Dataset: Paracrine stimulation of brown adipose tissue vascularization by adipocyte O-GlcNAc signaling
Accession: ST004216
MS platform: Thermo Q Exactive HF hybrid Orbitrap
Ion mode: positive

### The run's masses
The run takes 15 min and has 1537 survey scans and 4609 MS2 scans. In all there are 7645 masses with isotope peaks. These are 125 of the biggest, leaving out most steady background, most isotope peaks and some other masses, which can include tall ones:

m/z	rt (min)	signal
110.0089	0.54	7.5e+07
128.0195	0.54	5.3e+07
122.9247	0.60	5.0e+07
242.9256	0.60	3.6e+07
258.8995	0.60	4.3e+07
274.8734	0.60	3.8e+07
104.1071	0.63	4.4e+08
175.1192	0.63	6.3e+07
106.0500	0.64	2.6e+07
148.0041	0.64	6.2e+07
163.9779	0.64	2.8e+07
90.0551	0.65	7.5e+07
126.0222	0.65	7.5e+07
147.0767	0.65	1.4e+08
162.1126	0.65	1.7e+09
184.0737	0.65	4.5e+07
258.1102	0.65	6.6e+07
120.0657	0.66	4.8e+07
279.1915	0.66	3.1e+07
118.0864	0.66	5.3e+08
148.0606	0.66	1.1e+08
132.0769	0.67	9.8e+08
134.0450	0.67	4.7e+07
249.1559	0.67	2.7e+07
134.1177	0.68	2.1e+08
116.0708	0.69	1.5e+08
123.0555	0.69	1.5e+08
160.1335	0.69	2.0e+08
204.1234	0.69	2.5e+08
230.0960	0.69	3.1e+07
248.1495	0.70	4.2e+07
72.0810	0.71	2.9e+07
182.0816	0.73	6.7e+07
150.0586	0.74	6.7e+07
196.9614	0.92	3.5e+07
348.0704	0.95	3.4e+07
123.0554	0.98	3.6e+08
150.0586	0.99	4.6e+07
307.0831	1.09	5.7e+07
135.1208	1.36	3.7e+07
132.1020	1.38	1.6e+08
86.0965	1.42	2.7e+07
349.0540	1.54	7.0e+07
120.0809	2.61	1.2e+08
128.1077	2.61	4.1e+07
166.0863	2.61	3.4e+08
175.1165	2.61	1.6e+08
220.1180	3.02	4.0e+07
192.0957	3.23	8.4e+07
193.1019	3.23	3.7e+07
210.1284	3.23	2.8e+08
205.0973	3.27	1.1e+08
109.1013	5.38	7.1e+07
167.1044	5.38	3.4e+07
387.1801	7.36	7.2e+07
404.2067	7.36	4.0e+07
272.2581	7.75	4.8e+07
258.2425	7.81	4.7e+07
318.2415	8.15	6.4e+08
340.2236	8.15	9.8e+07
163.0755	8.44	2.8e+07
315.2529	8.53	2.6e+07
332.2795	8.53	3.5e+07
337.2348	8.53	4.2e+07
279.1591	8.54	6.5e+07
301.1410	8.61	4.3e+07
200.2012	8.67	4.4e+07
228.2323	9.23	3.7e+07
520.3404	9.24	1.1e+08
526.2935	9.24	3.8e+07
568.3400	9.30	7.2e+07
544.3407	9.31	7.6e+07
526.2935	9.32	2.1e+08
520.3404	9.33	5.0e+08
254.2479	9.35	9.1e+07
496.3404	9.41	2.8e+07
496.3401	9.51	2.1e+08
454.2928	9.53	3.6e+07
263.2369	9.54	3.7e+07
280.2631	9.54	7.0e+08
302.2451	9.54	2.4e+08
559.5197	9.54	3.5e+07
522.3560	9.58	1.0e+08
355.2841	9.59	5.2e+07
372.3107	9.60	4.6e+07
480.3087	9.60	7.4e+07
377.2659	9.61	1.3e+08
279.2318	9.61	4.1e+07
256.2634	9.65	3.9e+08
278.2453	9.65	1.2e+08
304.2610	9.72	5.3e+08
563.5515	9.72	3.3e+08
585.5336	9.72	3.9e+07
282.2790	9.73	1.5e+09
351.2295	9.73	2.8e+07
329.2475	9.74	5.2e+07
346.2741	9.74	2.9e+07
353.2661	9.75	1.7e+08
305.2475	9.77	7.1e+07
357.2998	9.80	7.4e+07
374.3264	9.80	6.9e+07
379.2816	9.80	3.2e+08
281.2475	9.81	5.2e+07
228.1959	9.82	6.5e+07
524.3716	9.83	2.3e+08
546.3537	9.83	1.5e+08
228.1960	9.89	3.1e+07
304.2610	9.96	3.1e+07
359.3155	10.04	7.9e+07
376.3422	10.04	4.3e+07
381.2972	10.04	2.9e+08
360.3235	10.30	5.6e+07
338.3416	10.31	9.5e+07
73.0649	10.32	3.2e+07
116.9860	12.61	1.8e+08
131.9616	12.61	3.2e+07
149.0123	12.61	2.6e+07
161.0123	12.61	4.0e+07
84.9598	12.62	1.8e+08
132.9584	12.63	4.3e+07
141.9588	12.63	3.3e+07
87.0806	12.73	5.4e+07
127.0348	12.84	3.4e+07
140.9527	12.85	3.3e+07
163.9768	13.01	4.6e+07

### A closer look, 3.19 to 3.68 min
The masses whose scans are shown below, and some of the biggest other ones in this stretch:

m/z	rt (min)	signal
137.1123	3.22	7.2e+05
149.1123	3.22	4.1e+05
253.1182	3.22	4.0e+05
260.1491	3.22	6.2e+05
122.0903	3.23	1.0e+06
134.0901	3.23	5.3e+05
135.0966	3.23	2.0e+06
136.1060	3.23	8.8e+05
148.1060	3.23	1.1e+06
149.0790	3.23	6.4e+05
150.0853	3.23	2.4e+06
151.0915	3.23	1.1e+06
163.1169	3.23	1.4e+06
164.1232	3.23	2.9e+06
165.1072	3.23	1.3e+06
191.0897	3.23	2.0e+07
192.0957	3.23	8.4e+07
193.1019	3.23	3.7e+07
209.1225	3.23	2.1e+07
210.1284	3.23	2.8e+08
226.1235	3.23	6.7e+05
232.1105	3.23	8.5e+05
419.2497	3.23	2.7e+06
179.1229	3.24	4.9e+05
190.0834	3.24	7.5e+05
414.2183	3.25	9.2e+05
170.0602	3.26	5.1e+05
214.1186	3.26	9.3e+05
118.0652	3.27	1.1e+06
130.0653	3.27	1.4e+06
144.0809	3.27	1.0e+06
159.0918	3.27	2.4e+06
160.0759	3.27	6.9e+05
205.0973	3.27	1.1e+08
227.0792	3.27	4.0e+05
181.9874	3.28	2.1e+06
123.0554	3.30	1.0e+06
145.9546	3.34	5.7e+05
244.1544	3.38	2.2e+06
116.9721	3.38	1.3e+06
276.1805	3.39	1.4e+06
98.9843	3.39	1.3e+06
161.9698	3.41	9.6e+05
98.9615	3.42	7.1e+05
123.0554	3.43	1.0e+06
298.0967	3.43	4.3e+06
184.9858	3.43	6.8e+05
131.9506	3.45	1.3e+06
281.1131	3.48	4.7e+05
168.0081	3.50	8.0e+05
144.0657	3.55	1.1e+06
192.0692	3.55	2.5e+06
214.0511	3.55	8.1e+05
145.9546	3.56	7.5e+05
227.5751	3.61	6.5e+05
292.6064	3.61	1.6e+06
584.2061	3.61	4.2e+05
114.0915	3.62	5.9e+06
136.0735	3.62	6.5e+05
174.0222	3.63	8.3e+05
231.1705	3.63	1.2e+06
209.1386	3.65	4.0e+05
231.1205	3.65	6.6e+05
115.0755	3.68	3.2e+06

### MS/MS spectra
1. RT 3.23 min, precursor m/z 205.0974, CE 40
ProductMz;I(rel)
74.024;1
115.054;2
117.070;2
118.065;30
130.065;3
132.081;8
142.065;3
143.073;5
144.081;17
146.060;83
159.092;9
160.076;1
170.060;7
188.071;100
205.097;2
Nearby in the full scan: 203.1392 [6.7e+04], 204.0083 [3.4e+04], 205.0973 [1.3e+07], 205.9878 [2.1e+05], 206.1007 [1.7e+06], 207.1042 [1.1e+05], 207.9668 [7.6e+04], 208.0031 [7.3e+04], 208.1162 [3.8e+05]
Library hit: Tryptophan; C11H12N2O2; [M+H]+; C(c1c[nH]c2ccccc12)C(N)C(=O)O. The spectrum does not separate it from O=C(O)CNCc1c[nH]c2ccccc12.
Peak assignments:
74.024 = C2H4NO2+
115.054 = C9H7+ loss of C2H6N2O2
117.070 = C9H9+ loss of C2H4N2O2
118.065 = C8H8N+ loss of C3H5NO2
130.065 = C9H8N+ loss of C2H5NO2
132.081 = C9H10N+ loss of C2H3NO2
142.065 = C10H8N+ loss of CH5NO2
144.081 = C10H10N+ loss of CH3NO2
146.060 = C9H8NO+ loss of C2H5NO
159.092 = C10H11N2+ loss of CH2O2
160.076 = C10H10NO+ loss of CH3NO
170.060 = C11H8NO+ loss of H2O + NH3
188.071 = C11H10NO2+ loss of NH3
205.097 = precursor

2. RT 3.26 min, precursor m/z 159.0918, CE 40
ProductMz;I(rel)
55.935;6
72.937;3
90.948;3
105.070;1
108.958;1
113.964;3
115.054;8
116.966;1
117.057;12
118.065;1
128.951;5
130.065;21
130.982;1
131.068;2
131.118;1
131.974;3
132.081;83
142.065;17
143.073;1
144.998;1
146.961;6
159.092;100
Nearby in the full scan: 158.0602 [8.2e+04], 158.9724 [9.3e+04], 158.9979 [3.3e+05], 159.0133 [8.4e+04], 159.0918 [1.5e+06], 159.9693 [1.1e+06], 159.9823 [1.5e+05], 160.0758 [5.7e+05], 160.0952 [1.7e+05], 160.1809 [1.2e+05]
C10H11N2+; most likely C10H10N2 as [M+H]+. No structure assigned.
Peak assignments:
115.054 = C9H7+ loss of CH4N2
117.057 = C8H7N+•
130.065 = C9H8N+ loss of CH3N
132.081 = C9H10N+ loss of HCN
142.065 = C10H8N+ loss of NH3
159.092 = precursor
Chance of each structure for C10H10N2 [M+H]+:
1,2,3,4-tetrahydropyrrolo[2,3-b]indole, c1ccc2c3c([nH]c2c1)NCC3, p=0.15
other, p=0.85

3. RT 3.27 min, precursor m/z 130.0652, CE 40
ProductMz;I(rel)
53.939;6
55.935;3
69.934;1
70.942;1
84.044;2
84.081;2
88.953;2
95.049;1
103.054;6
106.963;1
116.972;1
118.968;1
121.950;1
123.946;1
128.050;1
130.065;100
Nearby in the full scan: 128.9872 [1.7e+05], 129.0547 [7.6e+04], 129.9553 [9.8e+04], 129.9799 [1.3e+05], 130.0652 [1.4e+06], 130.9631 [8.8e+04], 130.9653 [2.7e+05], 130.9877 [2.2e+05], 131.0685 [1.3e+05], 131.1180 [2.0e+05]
Best ion formula, uncertain: C9H8N+.

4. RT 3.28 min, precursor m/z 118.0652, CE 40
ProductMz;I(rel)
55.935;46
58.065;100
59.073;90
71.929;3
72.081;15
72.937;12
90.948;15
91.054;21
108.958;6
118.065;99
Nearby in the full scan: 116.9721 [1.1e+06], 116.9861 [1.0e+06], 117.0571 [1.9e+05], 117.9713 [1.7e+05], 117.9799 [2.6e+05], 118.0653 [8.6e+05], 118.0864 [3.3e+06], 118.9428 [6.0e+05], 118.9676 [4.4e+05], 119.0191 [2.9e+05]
Appears at about the same time as scan 1, whose fragments include this mass, so it may be a piece formed before the scan. Going by this scan only: Ion formula C8H8N+; adduct and structure open. The spectrum may be mixed.

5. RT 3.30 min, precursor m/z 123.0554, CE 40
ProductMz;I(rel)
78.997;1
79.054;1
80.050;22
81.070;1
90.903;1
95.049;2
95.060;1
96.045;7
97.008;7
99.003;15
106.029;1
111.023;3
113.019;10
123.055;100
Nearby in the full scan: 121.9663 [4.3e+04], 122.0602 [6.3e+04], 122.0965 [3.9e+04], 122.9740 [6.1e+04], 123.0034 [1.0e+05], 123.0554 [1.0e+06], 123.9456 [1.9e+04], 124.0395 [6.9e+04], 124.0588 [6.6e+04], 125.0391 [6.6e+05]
[M+H]+ of C6H6N2O, probably Nicotinamide, NC(=O)c1cccnc1.

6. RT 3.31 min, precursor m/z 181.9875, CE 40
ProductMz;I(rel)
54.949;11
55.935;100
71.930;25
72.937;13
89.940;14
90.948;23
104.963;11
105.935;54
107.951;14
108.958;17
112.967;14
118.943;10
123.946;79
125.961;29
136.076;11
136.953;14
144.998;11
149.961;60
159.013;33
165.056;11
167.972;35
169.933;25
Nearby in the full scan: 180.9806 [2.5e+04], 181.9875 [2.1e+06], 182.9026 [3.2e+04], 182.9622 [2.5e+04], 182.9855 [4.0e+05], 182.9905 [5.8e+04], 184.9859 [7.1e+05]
Reads as inorganic or metal-containing ion.

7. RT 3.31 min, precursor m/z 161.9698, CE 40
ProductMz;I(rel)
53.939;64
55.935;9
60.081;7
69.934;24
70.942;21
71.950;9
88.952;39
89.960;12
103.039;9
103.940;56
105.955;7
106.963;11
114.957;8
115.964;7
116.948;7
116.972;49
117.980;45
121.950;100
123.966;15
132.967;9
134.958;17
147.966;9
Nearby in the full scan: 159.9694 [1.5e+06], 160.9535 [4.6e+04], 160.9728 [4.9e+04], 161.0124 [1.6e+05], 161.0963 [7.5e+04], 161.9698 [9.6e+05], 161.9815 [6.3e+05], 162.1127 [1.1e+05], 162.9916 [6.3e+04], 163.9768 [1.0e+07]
Reads as inorganic or metal-containing ion.

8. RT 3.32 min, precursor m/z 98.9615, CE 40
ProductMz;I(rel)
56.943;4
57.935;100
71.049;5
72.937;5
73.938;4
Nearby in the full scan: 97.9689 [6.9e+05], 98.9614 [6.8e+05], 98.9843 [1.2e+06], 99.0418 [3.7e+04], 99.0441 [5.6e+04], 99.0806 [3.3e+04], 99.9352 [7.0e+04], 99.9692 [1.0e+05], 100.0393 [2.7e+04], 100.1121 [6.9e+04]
Reads as inorganic or metal-containing ion. The spectrum may be mixed.

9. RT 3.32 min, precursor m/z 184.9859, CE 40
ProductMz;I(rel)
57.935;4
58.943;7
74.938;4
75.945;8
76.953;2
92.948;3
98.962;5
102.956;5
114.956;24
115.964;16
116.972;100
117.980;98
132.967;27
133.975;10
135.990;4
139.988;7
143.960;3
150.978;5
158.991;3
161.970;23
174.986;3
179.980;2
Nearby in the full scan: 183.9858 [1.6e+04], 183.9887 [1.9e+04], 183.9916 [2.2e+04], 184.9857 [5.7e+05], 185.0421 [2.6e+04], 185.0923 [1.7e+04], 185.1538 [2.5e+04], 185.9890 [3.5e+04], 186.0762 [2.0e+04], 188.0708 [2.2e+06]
Reads as inorganic or metal-containing ion.

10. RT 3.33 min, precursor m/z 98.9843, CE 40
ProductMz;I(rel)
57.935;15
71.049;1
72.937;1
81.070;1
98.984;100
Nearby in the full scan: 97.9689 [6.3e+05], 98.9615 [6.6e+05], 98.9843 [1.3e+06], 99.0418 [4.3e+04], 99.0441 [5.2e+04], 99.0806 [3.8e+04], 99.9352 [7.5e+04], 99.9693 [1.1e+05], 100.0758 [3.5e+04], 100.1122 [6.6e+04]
Reads as inorganic or metal-containing ion.

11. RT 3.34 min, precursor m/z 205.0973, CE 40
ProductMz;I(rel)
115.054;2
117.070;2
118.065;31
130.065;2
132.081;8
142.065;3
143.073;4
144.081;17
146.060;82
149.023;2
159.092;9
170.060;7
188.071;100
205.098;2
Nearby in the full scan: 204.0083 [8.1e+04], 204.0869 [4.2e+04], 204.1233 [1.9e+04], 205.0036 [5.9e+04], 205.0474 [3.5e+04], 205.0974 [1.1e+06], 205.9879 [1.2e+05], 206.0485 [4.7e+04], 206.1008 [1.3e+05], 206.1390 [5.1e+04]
C11H12N2O2, seen as [M+H]+. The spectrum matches Tryptophan, NC(Cc1c[nH]c2ccccc12)C(=O)O (MSI level 2). The spectrum does not separate it from O=C(O)CNCc1c[nH]c2ccccc12.
Peak assignments:
115.054 = C9H7+ loss of C2H6N2O2
117.070 = C9H9+ loss of C2H4N2O2
118.065 = C8H8N+ loss of C3H5NO2
130.065 = C9H8N+ loss of C2H5NO2
132.081 = C9H10N+ loss of C2H3NO2
142.065 = C10H8N+ loss of CH5NO2
144.081 = C10H10N+ loss of CH3NO2
146.060 = C9H8NO+ loss of C2H5NO
159.092 = C10H11N2+ loss of CH2O2
170.060 = C11H8NO+ loss of H2O + NH3
188.071 = C11H10NO2+ loss of NH3
205.098 = precursor

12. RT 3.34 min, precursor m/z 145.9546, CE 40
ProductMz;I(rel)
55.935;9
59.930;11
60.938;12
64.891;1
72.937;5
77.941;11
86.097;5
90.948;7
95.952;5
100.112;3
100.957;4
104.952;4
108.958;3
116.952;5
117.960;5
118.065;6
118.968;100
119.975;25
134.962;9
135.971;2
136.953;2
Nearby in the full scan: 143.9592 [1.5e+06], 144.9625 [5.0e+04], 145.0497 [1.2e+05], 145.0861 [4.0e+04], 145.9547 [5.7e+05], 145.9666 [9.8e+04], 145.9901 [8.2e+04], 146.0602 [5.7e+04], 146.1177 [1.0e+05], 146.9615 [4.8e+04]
Reads as inorganic or metal-containing ion.

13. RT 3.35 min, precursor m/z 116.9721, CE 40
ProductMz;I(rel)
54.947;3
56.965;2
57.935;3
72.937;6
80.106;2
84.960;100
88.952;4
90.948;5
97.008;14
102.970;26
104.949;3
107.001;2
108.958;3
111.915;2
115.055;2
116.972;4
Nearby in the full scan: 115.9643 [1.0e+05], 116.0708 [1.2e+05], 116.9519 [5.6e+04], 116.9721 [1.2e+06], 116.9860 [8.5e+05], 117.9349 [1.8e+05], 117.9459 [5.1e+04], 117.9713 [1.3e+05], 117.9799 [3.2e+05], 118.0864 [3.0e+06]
Reads as inorganic or metal-containing ion.

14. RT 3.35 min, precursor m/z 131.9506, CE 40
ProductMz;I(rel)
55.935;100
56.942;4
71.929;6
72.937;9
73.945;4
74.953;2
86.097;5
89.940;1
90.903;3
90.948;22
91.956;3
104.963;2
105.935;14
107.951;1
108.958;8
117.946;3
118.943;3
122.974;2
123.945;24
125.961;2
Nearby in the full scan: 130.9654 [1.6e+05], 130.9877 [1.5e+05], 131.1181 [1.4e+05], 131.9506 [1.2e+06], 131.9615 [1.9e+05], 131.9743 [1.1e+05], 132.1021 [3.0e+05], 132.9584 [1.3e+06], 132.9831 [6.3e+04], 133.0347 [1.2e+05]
Reads as inorganic or metal-containing ion.

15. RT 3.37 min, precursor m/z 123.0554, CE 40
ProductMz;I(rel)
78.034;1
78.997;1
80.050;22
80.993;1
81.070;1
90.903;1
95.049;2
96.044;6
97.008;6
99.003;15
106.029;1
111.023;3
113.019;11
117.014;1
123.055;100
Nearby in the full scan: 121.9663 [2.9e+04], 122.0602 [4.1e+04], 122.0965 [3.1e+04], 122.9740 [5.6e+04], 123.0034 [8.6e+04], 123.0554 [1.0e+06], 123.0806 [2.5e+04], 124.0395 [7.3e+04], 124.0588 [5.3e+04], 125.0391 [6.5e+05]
[M+H]+ of C6H6N2O, probably Nicotinamide, NC(=O)c1cccnc1.

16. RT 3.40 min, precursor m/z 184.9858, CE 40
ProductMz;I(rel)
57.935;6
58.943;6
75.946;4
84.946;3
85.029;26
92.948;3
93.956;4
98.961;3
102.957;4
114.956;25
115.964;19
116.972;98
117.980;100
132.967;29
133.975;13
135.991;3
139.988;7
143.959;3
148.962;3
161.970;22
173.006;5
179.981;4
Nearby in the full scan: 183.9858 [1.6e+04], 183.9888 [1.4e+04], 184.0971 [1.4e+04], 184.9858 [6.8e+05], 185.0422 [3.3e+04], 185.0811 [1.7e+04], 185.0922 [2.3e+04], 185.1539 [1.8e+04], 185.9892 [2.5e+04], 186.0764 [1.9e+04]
Reads as inorganic or metal-containing ion.

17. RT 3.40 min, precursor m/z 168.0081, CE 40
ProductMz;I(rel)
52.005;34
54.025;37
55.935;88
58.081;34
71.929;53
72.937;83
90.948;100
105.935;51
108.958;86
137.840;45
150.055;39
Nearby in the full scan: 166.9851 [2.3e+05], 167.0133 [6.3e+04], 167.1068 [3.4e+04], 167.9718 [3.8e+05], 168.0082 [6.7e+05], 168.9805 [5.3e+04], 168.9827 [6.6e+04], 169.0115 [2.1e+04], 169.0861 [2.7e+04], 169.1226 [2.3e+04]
Reads as inorganic or metal-containing ion.

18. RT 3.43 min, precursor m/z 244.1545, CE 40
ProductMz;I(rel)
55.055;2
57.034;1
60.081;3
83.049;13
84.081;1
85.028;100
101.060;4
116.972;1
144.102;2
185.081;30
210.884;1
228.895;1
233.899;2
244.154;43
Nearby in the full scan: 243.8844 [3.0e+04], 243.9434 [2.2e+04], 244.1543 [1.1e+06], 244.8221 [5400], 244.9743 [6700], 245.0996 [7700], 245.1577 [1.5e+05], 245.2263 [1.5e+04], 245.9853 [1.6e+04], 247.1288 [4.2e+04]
Lipid CAR 5:1 (C12H22NO4, [M]+), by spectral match.
Peak assignments:
55.055 = C4H7+
57.034 = C3H5O+
60.081 = C3H10N+
83.049 = C5H7O+
84.081 = C5H10N+
85.028 = C4H5O2+
101.060 = C5H9O2+
144.102 = C7H14NO2+
185.081 = C9H13O4+ loss of C3H9N
244.154 = precursor

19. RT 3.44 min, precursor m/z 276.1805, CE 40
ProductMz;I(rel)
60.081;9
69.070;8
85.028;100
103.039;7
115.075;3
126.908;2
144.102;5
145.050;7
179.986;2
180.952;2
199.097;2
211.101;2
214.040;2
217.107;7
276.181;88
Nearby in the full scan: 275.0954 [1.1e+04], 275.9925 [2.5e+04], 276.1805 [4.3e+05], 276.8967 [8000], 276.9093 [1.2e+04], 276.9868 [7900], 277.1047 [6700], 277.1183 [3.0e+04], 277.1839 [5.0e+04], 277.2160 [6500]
Lipid: CAR 6:0;O (C13H25NO5, [M+H]+).
Peak assignments:
60.081 = C3H10N+
69.070 = C5H9+
85.028 = C4H5O2+
103.039 = C4H7O3+
144.102 = C7H14NO2+
145.050 = C6H9O4+
217.107 = C10H17O5+ loss of C3H9N
276.181 = precursor

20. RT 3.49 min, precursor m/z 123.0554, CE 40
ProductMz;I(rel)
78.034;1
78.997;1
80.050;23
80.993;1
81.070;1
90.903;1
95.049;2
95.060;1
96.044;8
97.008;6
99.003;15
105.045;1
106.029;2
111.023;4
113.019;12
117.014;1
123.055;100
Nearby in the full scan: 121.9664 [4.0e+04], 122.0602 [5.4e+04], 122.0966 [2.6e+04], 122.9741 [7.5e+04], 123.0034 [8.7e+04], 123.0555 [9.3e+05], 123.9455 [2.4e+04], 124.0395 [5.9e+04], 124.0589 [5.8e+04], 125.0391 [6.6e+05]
[M+H]+ of C6H6N2O, probably Nicotinamide, NC(=O)c1cccnc1.

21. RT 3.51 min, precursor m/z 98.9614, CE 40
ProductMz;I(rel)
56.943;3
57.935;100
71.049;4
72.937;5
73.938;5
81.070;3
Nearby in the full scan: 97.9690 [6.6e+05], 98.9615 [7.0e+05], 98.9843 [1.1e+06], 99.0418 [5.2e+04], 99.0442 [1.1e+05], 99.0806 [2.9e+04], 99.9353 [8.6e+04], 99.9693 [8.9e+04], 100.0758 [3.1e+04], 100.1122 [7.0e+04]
Reads as inorganic or metal-containing ion. The spectrum may be mixed.

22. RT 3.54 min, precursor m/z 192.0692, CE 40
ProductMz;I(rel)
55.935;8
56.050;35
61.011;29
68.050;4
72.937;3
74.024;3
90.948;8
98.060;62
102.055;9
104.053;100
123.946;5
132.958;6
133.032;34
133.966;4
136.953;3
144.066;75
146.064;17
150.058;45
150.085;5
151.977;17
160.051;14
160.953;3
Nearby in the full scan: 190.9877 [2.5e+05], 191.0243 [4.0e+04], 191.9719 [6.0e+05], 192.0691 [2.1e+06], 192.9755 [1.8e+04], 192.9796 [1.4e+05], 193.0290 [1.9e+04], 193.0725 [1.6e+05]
Level 2: N-acetyl-dl-methionine | C7H13NO3S | [M+H]+ | CSCCC(NC(C)=O)C(=O)O The spectrum does not separate it from CCCC(=O)NC(CS)C(=O)O.
Peak assignments:
56.050 = C3H6N+
61.011 = C2H5S+
68.050 = C4H6N+
74.024 = C2H4NO2+
98.060 = C5H8NO+ loss of C2H6O2S
102.055 = C4H8NO2+ loss of C3H6OS
104.053 = C4H10NS+ loss of C3H4O3
133.032 = C5H9O2S+ loss of C2H5NO
144.066 = C6H10NO3+ loss of CH4S
146.064 = C6H12NOS+ loss of CH2O2
150.058 = C5H12NO2S+ loss of C2H2O

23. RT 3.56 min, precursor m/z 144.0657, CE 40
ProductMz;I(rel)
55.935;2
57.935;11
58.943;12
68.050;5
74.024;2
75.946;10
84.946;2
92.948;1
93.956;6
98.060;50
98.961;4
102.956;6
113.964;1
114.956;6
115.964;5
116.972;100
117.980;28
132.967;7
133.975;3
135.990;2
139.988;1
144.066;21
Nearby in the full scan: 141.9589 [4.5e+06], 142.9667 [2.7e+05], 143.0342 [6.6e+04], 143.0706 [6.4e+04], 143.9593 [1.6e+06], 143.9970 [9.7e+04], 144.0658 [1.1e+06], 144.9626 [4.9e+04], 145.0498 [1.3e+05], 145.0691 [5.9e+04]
Elutes with scan 22, which has this ion among its fragments, so it may be a piece broken off in the ion source. Going by this scan only: Ion formula C6H10NO3+; adduct and structure open. Possibly formed in the source. Some main peaks are unassigned, so the spectrum may be mixed. The spectrum may be mixed.

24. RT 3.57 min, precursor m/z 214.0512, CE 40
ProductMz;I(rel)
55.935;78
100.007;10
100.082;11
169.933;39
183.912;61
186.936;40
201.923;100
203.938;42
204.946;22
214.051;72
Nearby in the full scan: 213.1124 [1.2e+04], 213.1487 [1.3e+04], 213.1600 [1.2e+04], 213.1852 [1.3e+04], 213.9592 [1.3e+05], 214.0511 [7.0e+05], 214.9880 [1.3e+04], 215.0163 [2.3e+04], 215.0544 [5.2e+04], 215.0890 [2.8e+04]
Elutes with scan 22, and together they fit one molecule, C7H13NO3S, as [M+H]+ there and [M+Na]+ here. The ion is then C7H13NNaO3S+.

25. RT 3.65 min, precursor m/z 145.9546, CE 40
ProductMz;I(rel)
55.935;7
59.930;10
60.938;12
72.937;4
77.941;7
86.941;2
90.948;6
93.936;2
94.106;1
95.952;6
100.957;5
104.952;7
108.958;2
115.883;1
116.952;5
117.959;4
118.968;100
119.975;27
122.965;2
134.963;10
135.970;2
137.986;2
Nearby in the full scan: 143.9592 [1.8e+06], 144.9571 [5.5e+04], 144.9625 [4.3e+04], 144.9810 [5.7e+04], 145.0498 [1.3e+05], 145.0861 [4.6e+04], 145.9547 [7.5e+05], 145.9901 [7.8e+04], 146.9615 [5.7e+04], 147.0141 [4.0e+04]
Reads as inorganic or metal-containing ion.

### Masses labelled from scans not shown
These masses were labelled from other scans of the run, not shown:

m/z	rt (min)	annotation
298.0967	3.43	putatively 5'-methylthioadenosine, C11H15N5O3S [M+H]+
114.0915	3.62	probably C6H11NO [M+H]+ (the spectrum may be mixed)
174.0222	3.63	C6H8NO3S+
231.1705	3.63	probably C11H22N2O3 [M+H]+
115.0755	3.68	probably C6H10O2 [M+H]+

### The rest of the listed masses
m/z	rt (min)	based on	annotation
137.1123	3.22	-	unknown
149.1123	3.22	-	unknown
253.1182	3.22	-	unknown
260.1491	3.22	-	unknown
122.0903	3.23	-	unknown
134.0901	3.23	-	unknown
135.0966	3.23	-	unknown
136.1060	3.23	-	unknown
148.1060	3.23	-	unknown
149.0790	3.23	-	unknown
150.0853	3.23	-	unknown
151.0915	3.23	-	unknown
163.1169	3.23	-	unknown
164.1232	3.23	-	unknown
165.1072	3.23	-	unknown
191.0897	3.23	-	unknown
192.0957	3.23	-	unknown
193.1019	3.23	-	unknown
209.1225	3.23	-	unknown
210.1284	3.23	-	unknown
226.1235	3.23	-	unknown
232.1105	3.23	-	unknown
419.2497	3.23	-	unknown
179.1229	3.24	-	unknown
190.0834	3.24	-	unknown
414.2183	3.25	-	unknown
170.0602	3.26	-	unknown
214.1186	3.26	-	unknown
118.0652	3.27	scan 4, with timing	C8H8N+, probably an in-source fragment of the molecule that gives 205.0973 (putatively Tryptophan or an isomer)
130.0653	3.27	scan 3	tentatively C9H8N+
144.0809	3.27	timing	probably an in-source fragment of the molecule that gives 205.0973 (putatively Tryptophan or an isomer)
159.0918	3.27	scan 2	probably C10H10N2 [M+H]+
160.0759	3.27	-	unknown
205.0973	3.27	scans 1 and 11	putatively Tryptophan or an isomer, C11H12N2O2 [M+H]+
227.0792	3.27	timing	probably [M+Na]+ of the molecule that gives 205.0973 (putatively Tryptophan or an isomer)
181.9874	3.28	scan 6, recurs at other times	probably an inorganic or metal-containing ion (perhaps background, or a peak's tail)
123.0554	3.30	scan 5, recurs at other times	likely Nicotinamide, C6H6N2O [M+H]+ (perhaps background, or a peak's tail)
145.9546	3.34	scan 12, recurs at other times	probably an inorganic or metal-containing ion (perhaps background, or a peak's tail)
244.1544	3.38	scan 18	putatively CAR 5:1, C12H22NO4 [M]+
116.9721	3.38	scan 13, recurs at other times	probably an inorganic or metal-containing ion (perhaps background, or a peak's tail)
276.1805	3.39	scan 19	CAR 6:0;O, C13H25NO5 [M+H]+
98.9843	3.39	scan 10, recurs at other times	probably an inorganic or metal-containing ion (perhaps background, or a peak's tail)
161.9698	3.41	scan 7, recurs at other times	probably an inorganic or metal-containing ion (perhaps background, or a peak's tail)
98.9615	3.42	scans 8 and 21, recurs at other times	probably an inorganic or metal-containing ion (perhaps background, or a peak's tail)
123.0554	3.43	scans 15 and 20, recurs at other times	likely Nicotinamide, C6H6N2O [M+H]+ (perhaps background, or a peak's tail)
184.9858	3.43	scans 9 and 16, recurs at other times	probably an inorganic or metal-containing ion (perhaps background, or a peak's tail)
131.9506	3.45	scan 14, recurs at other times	probably an inorganic or metal-containing ion (perhaps background, or a peak's tail)
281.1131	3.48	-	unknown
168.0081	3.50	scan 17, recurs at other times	probably an inorganic or metal-containing ion (perhaps background, or a peak's tail)
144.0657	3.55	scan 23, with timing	C6H10NO3+, probably an in-source fragment of the molecule that gives 192.0692 (putatively N-acetyl-dl-methionine or an isomer)
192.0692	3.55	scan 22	putatively N-acetyl-dl-methionine or an isomer, C7H13NO3S [M+H]+
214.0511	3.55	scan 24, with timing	probably [M+Na]+ of the molecule that gives 192.0692 (putatively N-acetyl-dl-methionine or an isomer)
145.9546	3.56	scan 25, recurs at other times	probably an inorganic or metal-containing ion (perhaps background, or a peak's tail)
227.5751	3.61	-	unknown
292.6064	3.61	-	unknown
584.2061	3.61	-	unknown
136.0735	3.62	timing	probably [M+Na]+ of the molecule that gives 114.0915 (C6H11NO)
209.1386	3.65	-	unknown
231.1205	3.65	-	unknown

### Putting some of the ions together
- At 3.27 min, 4 masses probably come from one molecule, putatively Tryptophan or an isomer (C11H12N2O2): 205.0973 [M+H]+, 227.0792 [M+Na]+, 118.0652 fragment and 144.0809 fragment.
- At 3.55 min, 3 masses probably come from one molecule, putatively N-acetyl-dl-methionine or an isomer (C7H13NO3S): 192.0692 [M+H]+, 214.0511 [M+Na]+ and 144.0657 fragment.
- At 3.62 min, 2 masses probably come from one molecule, C6H11NO: 114.0915 [M+H]+ and 136.0735 [M+Na]+.